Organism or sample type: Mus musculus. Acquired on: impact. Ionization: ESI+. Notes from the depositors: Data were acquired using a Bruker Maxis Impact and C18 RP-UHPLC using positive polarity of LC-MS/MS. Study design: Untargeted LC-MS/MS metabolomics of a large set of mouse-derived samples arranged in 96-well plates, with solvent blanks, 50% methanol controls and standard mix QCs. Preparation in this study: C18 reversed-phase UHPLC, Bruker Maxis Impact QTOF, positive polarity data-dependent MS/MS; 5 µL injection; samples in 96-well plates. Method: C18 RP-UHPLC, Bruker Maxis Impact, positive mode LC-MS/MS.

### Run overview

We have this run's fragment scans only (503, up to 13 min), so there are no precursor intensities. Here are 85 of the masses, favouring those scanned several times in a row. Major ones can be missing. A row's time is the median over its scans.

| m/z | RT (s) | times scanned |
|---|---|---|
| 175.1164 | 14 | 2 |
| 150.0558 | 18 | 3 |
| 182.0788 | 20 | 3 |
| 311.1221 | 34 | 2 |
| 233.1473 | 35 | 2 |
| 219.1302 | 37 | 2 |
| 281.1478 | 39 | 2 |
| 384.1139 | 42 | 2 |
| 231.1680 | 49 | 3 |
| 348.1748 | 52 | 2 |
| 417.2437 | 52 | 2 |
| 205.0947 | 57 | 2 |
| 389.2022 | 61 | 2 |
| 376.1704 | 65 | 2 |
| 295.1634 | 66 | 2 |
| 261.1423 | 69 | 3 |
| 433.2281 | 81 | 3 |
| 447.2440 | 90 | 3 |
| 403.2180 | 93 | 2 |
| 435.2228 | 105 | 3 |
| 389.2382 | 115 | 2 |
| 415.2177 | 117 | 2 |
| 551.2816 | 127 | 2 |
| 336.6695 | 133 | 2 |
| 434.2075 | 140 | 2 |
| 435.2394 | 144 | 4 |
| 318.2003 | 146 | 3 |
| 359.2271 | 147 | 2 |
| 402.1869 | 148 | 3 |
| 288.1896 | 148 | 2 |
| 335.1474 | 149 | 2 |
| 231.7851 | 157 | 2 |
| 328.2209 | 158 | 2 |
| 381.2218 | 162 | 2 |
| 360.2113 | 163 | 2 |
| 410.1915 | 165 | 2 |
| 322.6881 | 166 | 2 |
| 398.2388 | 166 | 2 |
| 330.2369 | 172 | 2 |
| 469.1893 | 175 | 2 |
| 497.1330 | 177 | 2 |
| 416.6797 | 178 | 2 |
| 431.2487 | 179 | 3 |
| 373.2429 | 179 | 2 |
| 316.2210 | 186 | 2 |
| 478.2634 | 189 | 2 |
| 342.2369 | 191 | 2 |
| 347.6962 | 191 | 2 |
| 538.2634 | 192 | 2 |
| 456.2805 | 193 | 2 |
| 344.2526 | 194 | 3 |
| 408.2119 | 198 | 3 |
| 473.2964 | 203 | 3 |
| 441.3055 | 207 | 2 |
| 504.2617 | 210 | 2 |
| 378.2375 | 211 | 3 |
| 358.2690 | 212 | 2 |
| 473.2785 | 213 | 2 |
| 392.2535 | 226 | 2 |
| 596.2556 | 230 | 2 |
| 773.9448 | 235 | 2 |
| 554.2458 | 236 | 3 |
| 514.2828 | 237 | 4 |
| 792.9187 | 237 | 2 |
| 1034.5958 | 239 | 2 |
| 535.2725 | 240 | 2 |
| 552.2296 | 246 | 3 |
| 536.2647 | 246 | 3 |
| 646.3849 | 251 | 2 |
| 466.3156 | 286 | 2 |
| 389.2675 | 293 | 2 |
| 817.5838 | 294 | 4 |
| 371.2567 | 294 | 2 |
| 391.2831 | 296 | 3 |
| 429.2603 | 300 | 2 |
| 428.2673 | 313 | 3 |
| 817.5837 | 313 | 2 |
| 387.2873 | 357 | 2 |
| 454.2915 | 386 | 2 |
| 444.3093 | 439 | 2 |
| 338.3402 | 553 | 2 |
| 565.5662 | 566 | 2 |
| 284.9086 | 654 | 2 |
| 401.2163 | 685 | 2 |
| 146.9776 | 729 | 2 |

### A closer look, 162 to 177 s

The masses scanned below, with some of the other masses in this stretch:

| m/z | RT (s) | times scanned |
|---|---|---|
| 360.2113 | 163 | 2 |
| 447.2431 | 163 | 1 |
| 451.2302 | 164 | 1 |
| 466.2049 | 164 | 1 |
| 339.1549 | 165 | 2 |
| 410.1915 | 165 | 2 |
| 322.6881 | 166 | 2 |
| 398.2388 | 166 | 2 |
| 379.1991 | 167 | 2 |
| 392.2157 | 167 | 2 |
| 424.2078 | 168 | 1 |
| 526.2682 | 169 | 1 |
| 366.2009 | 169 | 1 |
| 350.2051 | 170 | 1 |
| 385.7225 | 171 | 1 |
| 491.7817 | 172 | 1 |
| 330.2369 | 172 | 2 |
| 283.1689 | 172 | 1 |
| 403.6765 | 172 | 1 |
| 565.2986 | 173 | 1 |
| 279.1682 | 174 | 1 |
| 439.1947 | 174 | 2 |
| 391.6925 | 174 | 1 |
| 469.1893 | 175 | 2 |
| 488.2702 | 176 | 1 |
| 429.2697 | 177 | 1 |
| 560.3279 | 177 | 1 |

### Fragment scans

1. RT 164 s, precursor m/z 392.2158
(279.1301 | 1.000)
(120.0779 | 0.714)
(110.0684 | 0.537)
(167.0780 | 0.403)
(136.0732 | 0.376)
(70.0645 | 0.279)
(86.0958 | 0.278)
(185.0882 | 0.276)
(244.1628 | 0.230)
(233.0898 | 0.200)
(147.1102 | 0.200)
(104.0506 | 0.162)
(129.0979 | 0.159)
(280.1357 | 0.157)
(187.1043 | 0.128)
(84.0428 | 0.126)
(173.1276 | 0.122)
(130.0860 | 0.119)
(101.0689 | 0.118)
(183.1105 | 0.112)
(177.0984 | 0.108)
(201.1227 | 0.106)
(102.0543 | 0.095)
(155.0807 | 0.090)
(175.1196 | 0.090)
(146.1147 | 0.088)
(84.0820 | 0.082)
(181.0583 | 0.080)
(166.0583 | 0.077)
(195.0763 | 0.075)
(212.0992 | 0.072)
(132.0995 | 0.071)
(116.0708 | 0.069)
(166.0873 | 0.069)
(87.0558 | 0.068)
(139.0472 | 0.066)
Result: C20H30N3O5+; most likely C20H29N3O5 as [M+H]+. No structure assigned. (p = 0.88).
Assigned peaks:
279.1301 C14H19N2O4+ (C6H11NO lost)
244.1628 C11H22N3O3+ (C9H8O2 lost)
233.0898 C12H13N2O3+ (C8H17NO2 lost)
212.0992 C9H14N3O3+ (C11H16O2 lost)
201.1227 C9H17N2O3+ (C11H13NO2 lost)
187.1043 C8H15N2O3+
185.0882 C8H13N2O3+
183.1105 C9H15N2O2+
181.0583 C8H9N2O3+
175.1196 C11H15N2+
173.1276 C8H17N2O2+
167.0780 C8H11N2O2+
166.0583 C7H8N3O2+
155.0807 C7H11N2O2+
147.1102 C6H15N2O2+
146.1147 C7H16NO2+
139.0472 C6H7N2O2+
132.0995 C6H14NO2+
130.0860 C6H12NO2+
116.0708 C5H10NO2+
102.0543 C4H8NO2+
101.0689 C4H9N2O+
87.0558 C3H7N2O+
86.0958 C5H12N+
84.0428 C4H6NO+
70.0645 C4H8N+
Possible structures for C20H29N3O5 [M+H]+ (probability):
Ile-Pro-Tyr, CCC(C)C(N)C(=O)N1CCCC1C(=O)NC(Cc1ccc(O)cc1)C(=O)O 6%
Leu-Pro-Tyr, CC(C)CC(N)C(=O)N1CCCC1C(=O)NC(Cc1ccc(O)cc1)C(=O)O 6%
not listed 88%

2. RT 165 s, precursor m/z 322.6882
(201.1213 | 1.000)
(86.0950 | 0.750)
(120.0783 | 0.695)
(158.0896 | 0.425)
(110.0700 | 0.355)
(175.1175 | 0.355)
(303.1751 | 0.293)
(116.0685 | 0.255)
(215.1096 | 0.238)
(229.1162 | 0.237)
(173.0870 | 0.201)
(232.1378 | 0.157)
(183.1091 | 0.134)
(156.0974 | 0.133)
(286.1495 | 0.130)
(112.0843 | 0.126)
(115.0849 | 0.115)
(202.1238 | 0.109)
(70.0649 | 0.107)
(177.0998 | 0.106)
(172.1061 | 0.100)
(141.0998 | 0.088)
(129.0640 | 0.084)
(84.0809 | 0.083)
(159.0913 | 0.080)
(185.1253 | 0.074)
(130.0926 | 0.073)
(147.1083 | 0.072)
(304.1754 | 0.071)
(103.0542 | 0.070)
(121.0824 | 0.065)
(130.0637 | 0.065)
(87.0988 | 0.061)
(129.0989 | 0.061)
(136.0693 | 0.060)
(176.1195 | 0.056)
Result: Fragments with one fitting formula: 116.0685 C5H10NO2+, 115.0849 C5H11N2O+, 86.0950 C5H12N+, 84.0809 C5H10N+, 70.0649 C4H8N+. Formula: undetermined. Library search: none.

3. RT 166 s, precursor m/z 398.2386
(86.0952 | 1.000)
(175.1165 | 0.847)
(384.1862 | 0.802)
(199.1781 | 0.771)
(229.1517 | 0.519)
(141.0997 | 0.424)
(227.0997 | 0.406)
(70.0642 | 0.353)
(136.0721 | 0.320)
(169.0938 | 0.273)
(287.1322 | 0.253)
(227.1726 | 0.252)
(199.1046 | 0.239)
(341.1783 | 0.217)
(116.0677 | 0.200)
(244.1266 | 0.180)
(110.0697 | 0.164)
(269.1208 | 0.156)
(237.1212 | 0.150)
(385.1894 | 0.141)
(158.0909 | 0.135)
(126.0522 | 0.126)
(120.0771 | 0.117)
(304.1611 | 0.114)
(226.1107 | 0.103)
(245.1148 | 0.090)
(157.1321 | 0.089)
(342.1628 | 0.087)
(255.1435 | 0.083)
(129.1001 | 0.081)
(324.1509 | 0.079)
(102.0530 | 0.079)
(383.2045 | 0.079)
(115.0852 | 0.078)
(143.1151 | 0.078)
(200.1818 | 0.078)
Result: Tentative composition C18H32N5O5+. The call may need more than this one scan. (p = 0.60).
Assigned peaks:
341.1783 C15H25N4O5+ (C3H7N lost)
324.1509 C15H22N3O5+ (C3H10N2 lost)
304.1611 C16H22N3O3+
287.1322 C11H19N4O5+ (C7H13N lost)
269.1208 C11H17N4O4+ (C7H15NO lost)
255.1435 C11H19N4O3+ (C7H13NO2 lost)
245.1148 C15H17O3+
244.1266 C10H18N3O4+ (C8H14N2O lost)
237.1212 C12H17N2O3+ (C6H15N3O2 lost)
229.1517 C11H21N2O3+ (C7H11N3O2 lost)
227.1726 C12H23N2O2+ (C6H9N3O3 lost)
227.0997 C10H15N2O4+ (C8H17N3O lost)
226.1107 C5H16N5O5+ (C13H16 lost)
199.1781 C11H23N2O+ (C7H9N3O4 lost)
199.1046 C9H15N2O3+ (C9H17N3O2 lost)
175.1165 C6H15N4O2+
158.0909 C6H12N3O2+
157.1321 C8H17N2O+
141.0997 C7H13N2O+
129.1001 C6H13N2O+
115.0852 C5H11N2O+
110.0697 C5H8N3+
102.0530 C4H8NO2+
86.0952 C5H12N+
70.0642 C4H8N+

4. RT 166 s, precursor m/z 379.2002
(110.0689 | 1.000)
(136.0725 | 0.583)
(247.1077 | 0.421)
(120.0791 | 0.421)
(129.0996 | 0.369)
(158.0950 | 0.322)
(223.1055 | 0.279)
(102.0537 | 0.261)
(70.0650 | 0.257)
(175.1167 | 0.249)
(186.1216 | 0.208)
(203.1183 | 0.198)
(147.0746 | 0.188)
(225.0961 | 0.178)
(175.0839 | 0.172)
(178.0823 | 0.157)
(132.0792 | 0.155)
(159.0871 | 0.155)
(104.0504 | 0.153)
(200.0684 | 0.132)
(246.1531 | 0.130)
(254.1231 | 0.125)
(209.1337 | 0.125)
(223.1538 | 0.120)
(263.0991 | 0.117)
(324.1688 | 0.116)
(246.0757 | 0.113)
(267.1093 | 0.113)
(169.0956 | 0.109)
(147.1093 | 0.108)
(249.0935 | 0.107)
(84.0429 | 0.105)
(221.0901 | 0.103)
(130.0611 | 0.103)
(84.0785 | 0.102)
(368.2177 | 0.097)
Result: Fragments with one fitting formula: 158.0950 C11H12N+, 102.0537 C4H8NO2+, 84.0785 C5H10N+, 70.0650 C4H8N+. Formula: undetermined. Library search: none.

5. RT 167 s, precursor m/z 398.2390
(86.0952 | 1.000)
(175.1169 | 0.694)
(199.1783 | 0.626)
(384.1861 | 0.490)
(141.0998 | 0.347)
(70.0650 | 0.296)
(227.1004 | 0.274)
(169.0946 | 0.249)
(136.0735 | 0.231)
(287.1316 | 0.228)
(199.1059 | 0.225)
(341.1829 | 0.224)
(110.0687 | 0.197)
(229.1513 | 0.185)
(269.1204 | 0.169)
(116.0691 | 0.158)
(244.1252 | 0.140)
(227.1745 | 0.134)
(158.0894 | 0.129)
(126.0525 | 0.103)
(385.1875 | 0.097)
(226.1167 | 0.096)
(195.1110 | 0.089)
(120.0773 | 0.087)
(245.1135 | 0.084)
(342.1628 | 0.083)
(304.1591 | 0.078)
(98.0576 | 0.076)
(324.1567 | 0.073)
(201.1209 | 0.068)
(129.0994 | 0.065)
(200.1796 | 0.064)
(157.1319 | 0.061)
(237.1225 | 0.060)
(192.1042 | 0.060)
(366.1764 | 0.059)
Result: Tentative composition C18H32N5O5+. The call may need more than this one scan. (p = 0.52).
Assigned peaks:
287.1316 C11H19N4O5+ (C7H13N lost)
269.1204 C11H17N4O4+ (C7H15NO lost)
245.1135 C15H17O3+
244.1252 C10H18N3O4+ (C8H14N2O lost)
229.1513 C11H21N2O3+ (C7H11N3O2 lost)
227.1745 C12H23N2O2+ (C6H9N3O3 lost)
227.1004 C10H15N2O4+ (C8H17N3O lost)
226.1167 C10H16N3O3+ (C8H16N2O2 lost)
201.1209 C9H17N2O3+ (C9H15N3O2 lost)
199.1783 C11H23N2O+ (C7H9N3O4 lost)
199.1059 C9H15N2O3+ (C9H17N3O2 lost)
195.1110 C10H15N2O2+
175.1169 C6H15N4O2+
169.0946 C8H13N2O2+
158.0894 C6H12N3O2+
157.1319 C8H17N2O+
141.0998 C7H13N2O+
126.0525 C6H8NO2+
116.0691 C5H10NO2+
110.0687 C5H8N3+
86.0952 C5H12N+
70.0650 C4H8N+

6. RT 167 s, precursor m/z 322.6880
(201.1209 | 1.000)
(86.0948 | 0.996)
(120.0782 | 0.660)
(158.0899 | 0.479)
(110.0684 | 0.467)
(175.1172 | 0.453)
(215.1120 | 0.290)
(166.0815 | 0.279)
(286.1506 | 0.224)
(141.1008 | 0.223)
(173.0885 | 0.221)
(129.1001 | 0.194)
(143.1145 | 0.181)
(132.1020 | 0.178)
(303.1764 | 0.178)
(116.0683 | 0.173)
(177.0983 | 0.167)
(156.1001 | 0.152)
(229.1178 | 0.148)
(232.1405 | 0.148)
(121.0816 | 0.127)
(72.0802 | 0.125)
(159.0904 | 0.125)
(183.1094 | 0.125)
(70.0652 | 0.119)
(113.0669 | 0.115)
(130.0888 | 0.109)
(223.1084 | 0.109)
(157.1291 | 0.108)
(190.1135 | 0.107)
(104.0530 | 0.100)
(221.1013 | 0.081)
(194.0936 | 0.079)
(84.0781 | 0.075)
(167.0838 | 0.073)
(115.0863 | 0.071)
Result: Fragments with one fitting formula: 116.0683 C5H10NO2+, 115.0863 C5H11N2O+, 86.0948 C5H12N+, 72.0802 C4H10N+, 70.0652 C4H8N+. Formula: undetermined. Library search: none.

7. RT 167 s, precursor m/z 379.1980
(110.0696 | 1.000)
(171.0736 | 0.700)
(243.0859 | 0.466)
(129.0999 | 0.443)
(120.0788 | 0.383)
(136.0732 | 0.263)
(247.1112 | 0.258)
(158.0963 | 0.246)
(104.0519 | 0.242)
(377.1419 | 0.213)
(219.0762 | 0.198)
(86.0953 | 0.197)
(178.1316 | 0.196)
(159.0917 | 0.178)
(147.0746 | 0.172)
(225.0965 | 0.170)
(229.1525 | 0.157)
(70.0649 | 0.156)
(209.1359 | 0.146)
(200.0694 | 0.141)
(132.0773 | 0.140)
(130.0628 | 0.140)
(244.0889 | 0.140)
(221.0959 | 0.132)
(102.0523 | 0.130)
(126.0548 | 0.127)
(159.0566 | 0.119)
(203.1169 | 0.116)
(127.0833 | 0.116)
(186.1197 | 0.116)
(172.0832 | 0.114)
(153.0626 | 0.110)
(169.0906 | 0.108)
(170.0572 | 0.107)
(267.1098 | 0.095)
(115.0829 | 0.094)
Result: Fragments with one fitting formula: 126.0548 C6H8NO2+, 102.0523 C4H8NO2+, 86.0953 C5H12N+, 70.0649 C4H8N+. Formula: undetermined. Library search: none.

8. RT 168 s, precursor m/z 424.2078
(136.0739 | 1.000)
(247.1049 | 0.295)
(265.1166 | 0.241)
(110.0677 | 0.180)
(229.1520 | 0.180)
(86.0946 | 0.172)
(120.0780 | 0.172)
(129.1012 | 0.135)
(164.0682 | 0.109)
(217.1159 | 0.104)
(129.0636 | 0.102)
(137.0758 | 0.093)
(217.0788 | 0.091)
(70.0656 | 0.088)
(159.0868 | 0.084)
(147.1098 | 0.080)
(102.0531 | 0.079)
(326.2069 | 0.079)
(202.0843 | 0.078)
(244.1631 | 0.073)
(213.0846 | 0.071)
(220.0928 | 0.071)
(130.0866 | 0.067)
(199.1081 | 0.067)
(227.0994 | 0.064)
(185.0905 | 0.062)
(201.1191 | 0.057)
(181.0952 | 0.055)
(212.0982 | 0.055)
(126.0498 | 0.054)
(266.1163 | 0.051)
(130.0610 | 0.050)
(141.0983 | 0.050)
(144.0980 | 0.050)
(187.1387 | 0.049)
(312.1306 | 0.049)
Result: C20H30N3O7+; most likely C20H29N3O7 as [M+H]+. No structure assigned. (p = 0.91).
Assigned peaks:
312.1306 C17H18N3O3+
266.1163 C17H16NO2+
265.1166 C13H17N2O4+ (C7H13NO3 lost)
247.1049 C13H15N2O3+ (C7H15NO4 lost)
244.1631 C11H22N3O3+ (C9H8O4 lost)
229.1520 C11H21N2O3+ (C9H9NO4 lost)
227.0994 C10H15N2O4+ (C10H15NO3 lost)
220.0928 C12H14NO3+
217.1159 C9H17N2O4+
217.0788 C8H13N2O5+
213.0846 C9H13N2O4+
202.0843 C12H12NO2+
185.0905 C8H13N2O3+
181.0952 C9H13N2O2+
164.0682 C9H10NO2+
147.1098 C6H15N2O2+
129.1012 C6H13N2O+
129.0636 C5H9N2O2+
102.0531 C4H8NO2+
86.0946 C5H12N+
70.0656 C4H8N+
Possible structures for C20H29N3O7 [M+H]+ (probability):
Glu-Tyr-Ile, CCC(C)C(NC(=O)C(Cc1ccc(O)cc1)NC(=O)C(N)CCC(=O)O)C(=O)O 6%
Glu-Tyr-Leu, CC(C)CC(NC(=O)C(Cc1ccc(O)cc1)NC(=O)C(N)CCC(=O)O)C(=O)O 5%
not listed 89%

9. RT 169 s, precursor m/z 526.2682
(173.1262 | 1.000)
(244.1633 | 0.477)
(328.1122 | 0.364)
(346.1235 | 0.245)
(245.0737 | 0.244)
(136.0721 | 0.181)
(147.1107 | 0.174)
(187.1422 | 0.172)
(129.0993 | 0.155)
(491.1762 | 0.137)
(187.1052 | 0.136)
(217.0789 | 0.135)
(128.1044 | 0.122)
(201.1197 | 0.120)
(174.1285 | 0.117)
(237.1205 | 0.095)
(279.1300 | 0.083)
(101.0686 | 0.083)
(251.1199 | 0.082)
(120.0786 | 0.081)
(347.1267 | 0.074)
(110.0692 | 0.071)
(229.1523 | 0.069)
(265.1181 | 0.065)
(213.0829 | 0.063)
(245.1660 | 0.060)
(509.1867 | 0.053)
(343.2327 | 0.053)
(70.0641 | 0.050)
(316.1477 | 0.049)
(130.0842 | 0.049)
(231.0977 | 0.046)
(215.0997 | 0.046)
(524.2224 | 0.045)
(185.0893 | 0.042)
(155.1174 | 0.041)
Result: Fragments with one fitting formula: 101.0686 C4H9N2O+, 70.0641 C4H8N+. Formula: undetermined. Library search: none.

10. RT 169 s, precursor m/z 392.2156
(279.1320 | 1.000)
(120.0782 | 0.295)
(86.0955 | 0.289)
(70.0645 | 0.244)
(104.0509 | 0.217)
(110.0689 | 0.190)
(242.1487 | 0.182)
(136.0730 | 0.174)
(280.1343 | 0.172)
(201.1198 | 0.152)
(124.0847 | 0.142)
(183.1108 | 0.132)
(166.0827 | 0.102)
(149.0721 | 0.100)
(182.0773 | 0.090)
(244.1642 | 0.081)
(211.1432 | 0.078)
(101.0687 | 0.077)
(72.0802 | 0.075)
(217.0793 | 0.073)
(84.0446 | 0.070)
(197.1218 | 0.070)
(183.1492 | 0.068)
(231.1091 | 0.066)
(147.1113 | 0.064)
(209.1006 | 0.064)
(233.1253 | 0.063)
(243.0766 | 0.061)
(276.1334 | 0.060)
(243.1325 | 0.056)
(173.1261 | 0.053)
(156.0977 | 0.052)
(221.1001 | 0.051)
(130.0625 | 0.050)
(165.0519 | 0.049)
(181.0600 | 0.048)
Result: C20H30N3O5+; most likely C20H29N3O5 as [M+H]+. No structure assigned. (p = 0.91).
Assigned peaks:
279.1320 C14H19N2O4+ (C6H11NO lost)
243.1325 C11H19N2O4+ (C9H11NO lost)
233.1253 C13H17N2O2+ (C7H13NO3 lost)
231.1091 C13H15N2O2+ (C7H15NO3 lost)
217.0793 C8H13N2O5+ (C12H17N lost)
211.1432 C11H19N2O2+ (C9H11NO3 lost)
201.1198 C9H17N2O3+ (C11H13NO2 lost)
183.1108 C9H15N2O2+
182.0773 C9H12NO3+
181.0600 C8H9N2O3+
173.1261 C8H17N2O2+
165.0519 C9H9O3+
147.1113 C6H15N2O2+
130.0625 C9H8N+
124.0847 C6H10N3+
110.0689 C5H8N3+
101.0687 C4H9N2O+
86.0955 C5H12N+
84.0446 C4H6NO+
72.0802 C4H10N+
70.0645 C4H8N+
Possible structures for C20H29N3O5 [M+H]+ (probability):
Ile-Pro-Tyr, CCC(C)C(N)C(=O)N1CCCC1C(=O)NC(Cc1ccc(O)cc1)C(=O)O 6%
Leu-Pro-Tyr, CC(C)CC(N)C(=O)N1CCCC1C(=O)NC(Cc1ccc(O)cc1)C(=O)O 6%
not listed 88%

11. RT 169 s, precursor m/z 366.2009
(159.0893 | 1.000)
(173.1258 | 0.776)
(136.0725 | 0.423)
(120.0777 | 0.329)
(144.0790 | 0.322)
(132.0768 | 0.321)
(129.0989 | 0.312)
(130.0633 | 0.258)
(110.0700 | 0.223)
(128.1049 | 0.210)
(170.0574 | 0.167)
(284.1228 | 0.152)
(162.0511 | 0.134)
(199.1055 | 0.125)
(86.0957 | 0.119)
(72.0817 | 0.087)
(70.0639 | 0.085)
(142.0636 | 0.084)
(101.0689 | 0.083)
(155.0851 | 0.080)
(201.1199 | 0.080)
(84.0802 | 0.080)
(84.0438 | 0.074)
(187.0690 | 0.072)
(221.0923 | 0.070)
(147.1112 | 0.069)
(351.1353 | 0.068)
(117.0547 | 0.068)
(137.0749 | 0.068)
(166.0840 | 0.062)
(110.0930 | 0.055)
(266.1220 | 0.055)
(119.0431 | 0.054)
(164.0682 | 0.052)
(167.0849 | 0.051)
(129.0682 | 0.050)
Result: Fragments with one fitting formula: 142.0636 C10H8N+, 101.0689 C4H9N2O+, 86.0957 C5H12N+, 84.0802 C5H10N+, 84.0438 C4H6NO+, 70.0639 C4H8N+. Candidate ion formulas, none certain: C18H28N3O5+ 0.15. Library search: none.

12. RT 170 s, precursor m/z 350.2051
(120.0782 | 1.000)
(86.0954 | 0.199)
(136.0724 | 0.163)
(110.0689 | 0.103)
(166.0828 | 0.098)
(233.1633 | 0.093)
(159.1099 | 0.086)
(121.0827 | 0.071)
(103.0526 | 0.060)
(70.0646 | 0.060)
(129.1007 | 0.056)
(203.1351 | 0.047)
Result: C18H28N3O4+; most likely C18H27N3O4 as [M+H]+. No structure assigned. (p = 0.97).
Assigned peaks:
233.1633 C14H21N2O+ (C4H7NO3 lost)
203.1351 C9H19N2O3+ (C9H9NO lost)
166.0828 C9H12NO2+ (C9H16N2O2 lost)
159.1099 C7H15N2O2+ (C11H13NO2 lost)
129.1007 C6H13N2O+
110.0689 C5H8N3+
103.0526 C8H7+
86.0954 C5H12N+
70.0646 C4H8N+
Possible structures for C18H27N3O4 [M+H]+ (probability):
Phe-Leu-Ala, CC(C)CC(NC(=O)C(N)Cc1ccccc1)C(=O)NC(C)C(=O)O 14%
Phe-Ala-Ile, CCC(C)C(NC(=O)C(C)NC(=O)C(N)Cc1ccccc1)C(=O)O 7%
Phe-Ile-Ala, CCC(C)C(NC(=O)C(N)Cc1ccccc1)C(=O)NC(C)C(=O)O 6%
not listed 73%

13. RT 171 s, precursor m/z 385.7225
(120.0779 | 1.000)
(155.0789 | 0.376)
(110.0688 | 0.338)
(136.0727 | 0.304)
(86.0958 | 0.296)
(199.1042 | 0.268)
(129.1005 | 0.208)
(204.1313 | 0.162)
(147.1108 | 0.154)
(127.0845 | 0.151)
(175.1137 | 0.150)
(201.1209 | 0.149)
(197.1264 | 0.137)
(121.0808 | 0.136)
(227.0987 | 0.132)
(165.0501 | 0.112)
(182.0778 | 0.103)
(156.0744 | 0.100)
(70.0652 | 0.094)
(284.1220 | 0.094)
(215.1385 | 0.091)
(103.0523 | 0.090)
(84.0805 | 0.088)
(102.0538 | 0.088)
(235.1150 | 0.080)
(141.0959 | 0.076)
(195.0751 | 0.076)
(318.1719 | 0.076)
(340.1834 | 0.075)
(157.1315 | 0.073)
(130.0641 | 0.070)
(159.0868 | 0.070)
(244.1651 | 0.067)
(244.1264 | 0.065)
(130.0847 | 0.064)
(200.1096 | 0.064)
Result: Fragments with one fitting formula: 130.0641 C9H8N+, 102.0538 C4H8NO2+, 86.0958 C5H12N+, 84.0805 C5H10N+, 70.0652 C4H8N+. Formula: undetermined. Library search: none.

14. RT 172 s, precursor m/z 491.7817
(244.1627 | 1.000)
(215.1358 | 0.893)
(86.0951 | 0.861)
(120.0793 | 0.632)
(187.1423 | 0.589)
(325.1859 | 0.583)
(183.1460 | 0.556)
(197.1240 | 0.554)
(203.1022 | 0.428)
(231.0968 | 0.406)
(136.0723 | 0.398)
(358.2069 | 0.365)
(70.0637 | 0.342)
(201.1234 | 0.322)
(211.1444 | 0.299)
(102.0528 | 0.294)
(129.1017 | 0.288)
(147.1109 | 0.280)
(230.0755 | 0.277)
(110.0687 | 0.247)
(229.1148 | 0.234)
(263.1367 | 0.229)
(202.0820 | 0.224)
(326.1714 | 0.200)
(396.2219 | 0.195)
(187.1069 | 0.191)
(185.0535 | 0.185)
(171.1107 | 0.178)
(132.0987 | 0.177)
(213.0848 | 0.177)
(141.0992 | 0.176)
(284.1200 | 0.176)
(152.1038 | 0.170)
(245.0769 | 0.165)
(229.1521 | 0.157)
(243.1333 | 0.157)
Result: Fragments with one fitting formula: 102.0528 C4H8NO2+, 86.0951 C5H12N+, 70.0637 C4H8N+. Formula: undetermined. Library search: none.

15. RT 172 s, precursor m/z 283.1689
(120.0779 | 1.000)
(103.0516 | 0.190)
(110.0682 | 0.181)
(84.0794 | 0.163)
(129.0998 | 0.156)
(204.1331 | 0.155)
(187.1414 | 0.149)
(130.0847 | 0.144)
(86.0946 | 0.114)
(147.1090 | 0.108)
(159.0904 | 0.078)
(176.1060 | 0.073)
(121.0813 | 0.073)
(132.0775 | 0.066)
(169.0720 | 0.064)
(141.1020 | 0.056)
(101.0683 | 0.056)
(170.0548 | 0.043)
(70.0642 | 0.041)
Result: Fragments with one fitting formula: 101.0683 C4H9N2O+, 86.0946 C5H12N+, 84.0794 C5H10N+. Formula: undetermined. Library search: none.

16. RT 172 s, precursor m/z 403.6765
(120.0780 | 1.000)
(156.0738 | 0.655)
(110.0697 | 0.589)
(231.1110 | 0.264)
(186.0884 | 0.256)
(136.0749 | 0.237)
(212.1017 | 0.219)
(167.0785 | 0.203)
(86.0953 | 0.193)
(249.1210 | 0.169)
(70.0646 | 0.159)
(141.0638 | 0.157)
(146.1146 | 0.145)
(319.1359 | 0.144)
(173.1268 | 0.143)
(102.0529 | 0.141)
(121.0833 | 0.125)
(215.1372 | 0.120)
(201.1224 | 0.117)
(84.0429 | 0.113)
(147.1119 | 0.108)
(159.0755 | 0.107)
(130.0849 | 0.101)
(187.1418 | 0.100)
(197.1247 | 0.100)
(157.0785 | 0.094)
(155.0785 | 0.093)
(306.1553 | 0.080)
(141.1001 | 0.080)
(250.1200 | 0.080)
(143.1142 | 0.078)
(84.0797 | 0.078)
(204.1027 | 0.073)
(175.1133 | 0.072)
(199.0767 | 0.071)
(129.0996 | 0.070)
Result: Fragments with one fitting formula: 102.0529 C4H8NO2+, 86.0953 C5H12N+, 84.0797 C5H10N+, 70.0646 C4H8N+. Formula: undetermined. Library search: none.

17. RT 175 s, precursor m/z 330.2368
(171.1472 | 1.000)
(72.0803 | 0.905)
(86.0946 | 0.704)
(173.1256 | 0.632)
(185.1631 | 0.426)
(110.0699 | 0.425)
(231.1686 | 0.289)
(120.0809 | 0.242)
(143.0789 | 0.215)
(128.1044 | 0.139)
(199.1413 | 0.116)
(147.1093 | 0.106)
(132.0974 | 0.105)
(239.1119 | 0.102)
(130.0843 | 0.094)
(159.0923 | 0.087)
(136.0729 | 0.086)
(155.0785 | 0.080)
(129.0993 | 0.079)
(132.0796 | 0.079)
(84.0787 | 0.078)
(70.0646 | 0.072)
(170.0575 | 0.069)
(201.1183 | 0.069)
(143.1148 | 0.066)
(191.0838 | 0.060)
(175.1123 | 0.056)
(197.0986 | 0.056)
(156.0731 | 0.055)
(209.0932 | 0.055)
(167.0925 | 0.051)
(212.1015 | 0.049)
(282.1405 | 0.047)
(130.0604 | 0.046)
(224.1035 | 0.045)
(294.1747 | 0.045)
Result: C16H32N3O4+; most likely C16H31N3O4 as [M+H]+. No structure assigned. (p = 0.97).
Assigned peaks:
231.1686 C11H23N2O3+ (C5H9NO lost)
199.1413 C10H19N2O2+ (C6H13NO2 lost)
185.1631 C10H21N2O+ (C6H11NO3 lost)
173.1256 C8H17N2O2+ (C8H15NO2 lost)
171.1472 C9H19N2O+ (C7H13NO3 lost)
170.0575 C11H8NO+
155.0785 C7H11N2O2+ (C9H21NO2 lost)
143.1148 C7H15N2O+ (C9H17NO3 lost)
143.0789 C6H11N2O2+ (C10H21NO2 lost)
132.0796 C9H10N+
130.0843 C6H12NO2+
130.0604 C4H8N3O2+
129.0993 C6H13N2O+
128.1044 C7H14NO+
110.0699 C5H8N3+
86.0946 C5H12N+
84.0787 C5H10N+
72.0803 C4H10N+
70.0646 C4H8N+

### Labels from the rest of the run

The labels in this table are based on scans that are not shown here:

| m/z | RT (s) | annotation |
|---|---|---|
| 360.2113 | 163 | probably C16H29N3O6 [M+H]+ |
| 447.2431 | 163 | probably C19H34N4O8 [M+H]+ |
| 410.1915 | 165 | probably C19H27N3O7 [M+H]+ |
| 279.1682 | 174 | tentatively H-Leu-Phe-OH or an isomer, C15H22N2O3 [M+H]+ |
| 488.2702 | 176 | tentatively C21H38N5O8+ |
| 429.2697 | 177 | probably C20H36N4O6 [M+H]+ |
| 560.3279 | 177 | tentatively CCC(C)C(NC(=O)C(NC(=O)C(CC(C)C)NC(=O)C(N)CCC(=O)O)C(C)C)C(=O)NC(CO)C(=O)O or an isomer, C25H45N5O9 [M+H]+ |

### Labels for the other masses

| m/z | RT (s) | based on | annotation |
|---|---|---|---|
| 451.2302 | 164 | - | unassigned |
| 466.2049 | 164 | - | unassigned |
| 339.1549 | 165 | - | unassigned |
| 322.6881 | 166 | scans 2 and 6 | unassigned |
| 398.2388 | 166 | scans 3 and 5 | tentatively C18H32N5O5+ |
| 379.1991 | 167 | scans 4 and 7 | unassigned |
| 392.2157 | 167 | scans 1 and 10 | probably C20H29N3O5 [M+H]+ |
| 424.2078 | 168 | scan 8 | probably C20H29N3O7 [M+H]+ |
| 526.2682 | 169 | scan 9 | unassigned |
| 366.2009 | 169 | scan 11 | unassigned |
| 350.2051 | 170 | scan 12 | probably C18H27N3O4 [M+H]+ |
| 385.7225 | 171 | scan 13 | unassigned |
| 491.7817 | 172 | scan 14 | unassigned |
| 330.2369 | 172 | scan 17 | probably C16H31N3O4 [M+H]+ |
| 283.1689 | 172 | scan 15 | unassigned |
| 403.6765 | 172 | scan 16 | unassigned |
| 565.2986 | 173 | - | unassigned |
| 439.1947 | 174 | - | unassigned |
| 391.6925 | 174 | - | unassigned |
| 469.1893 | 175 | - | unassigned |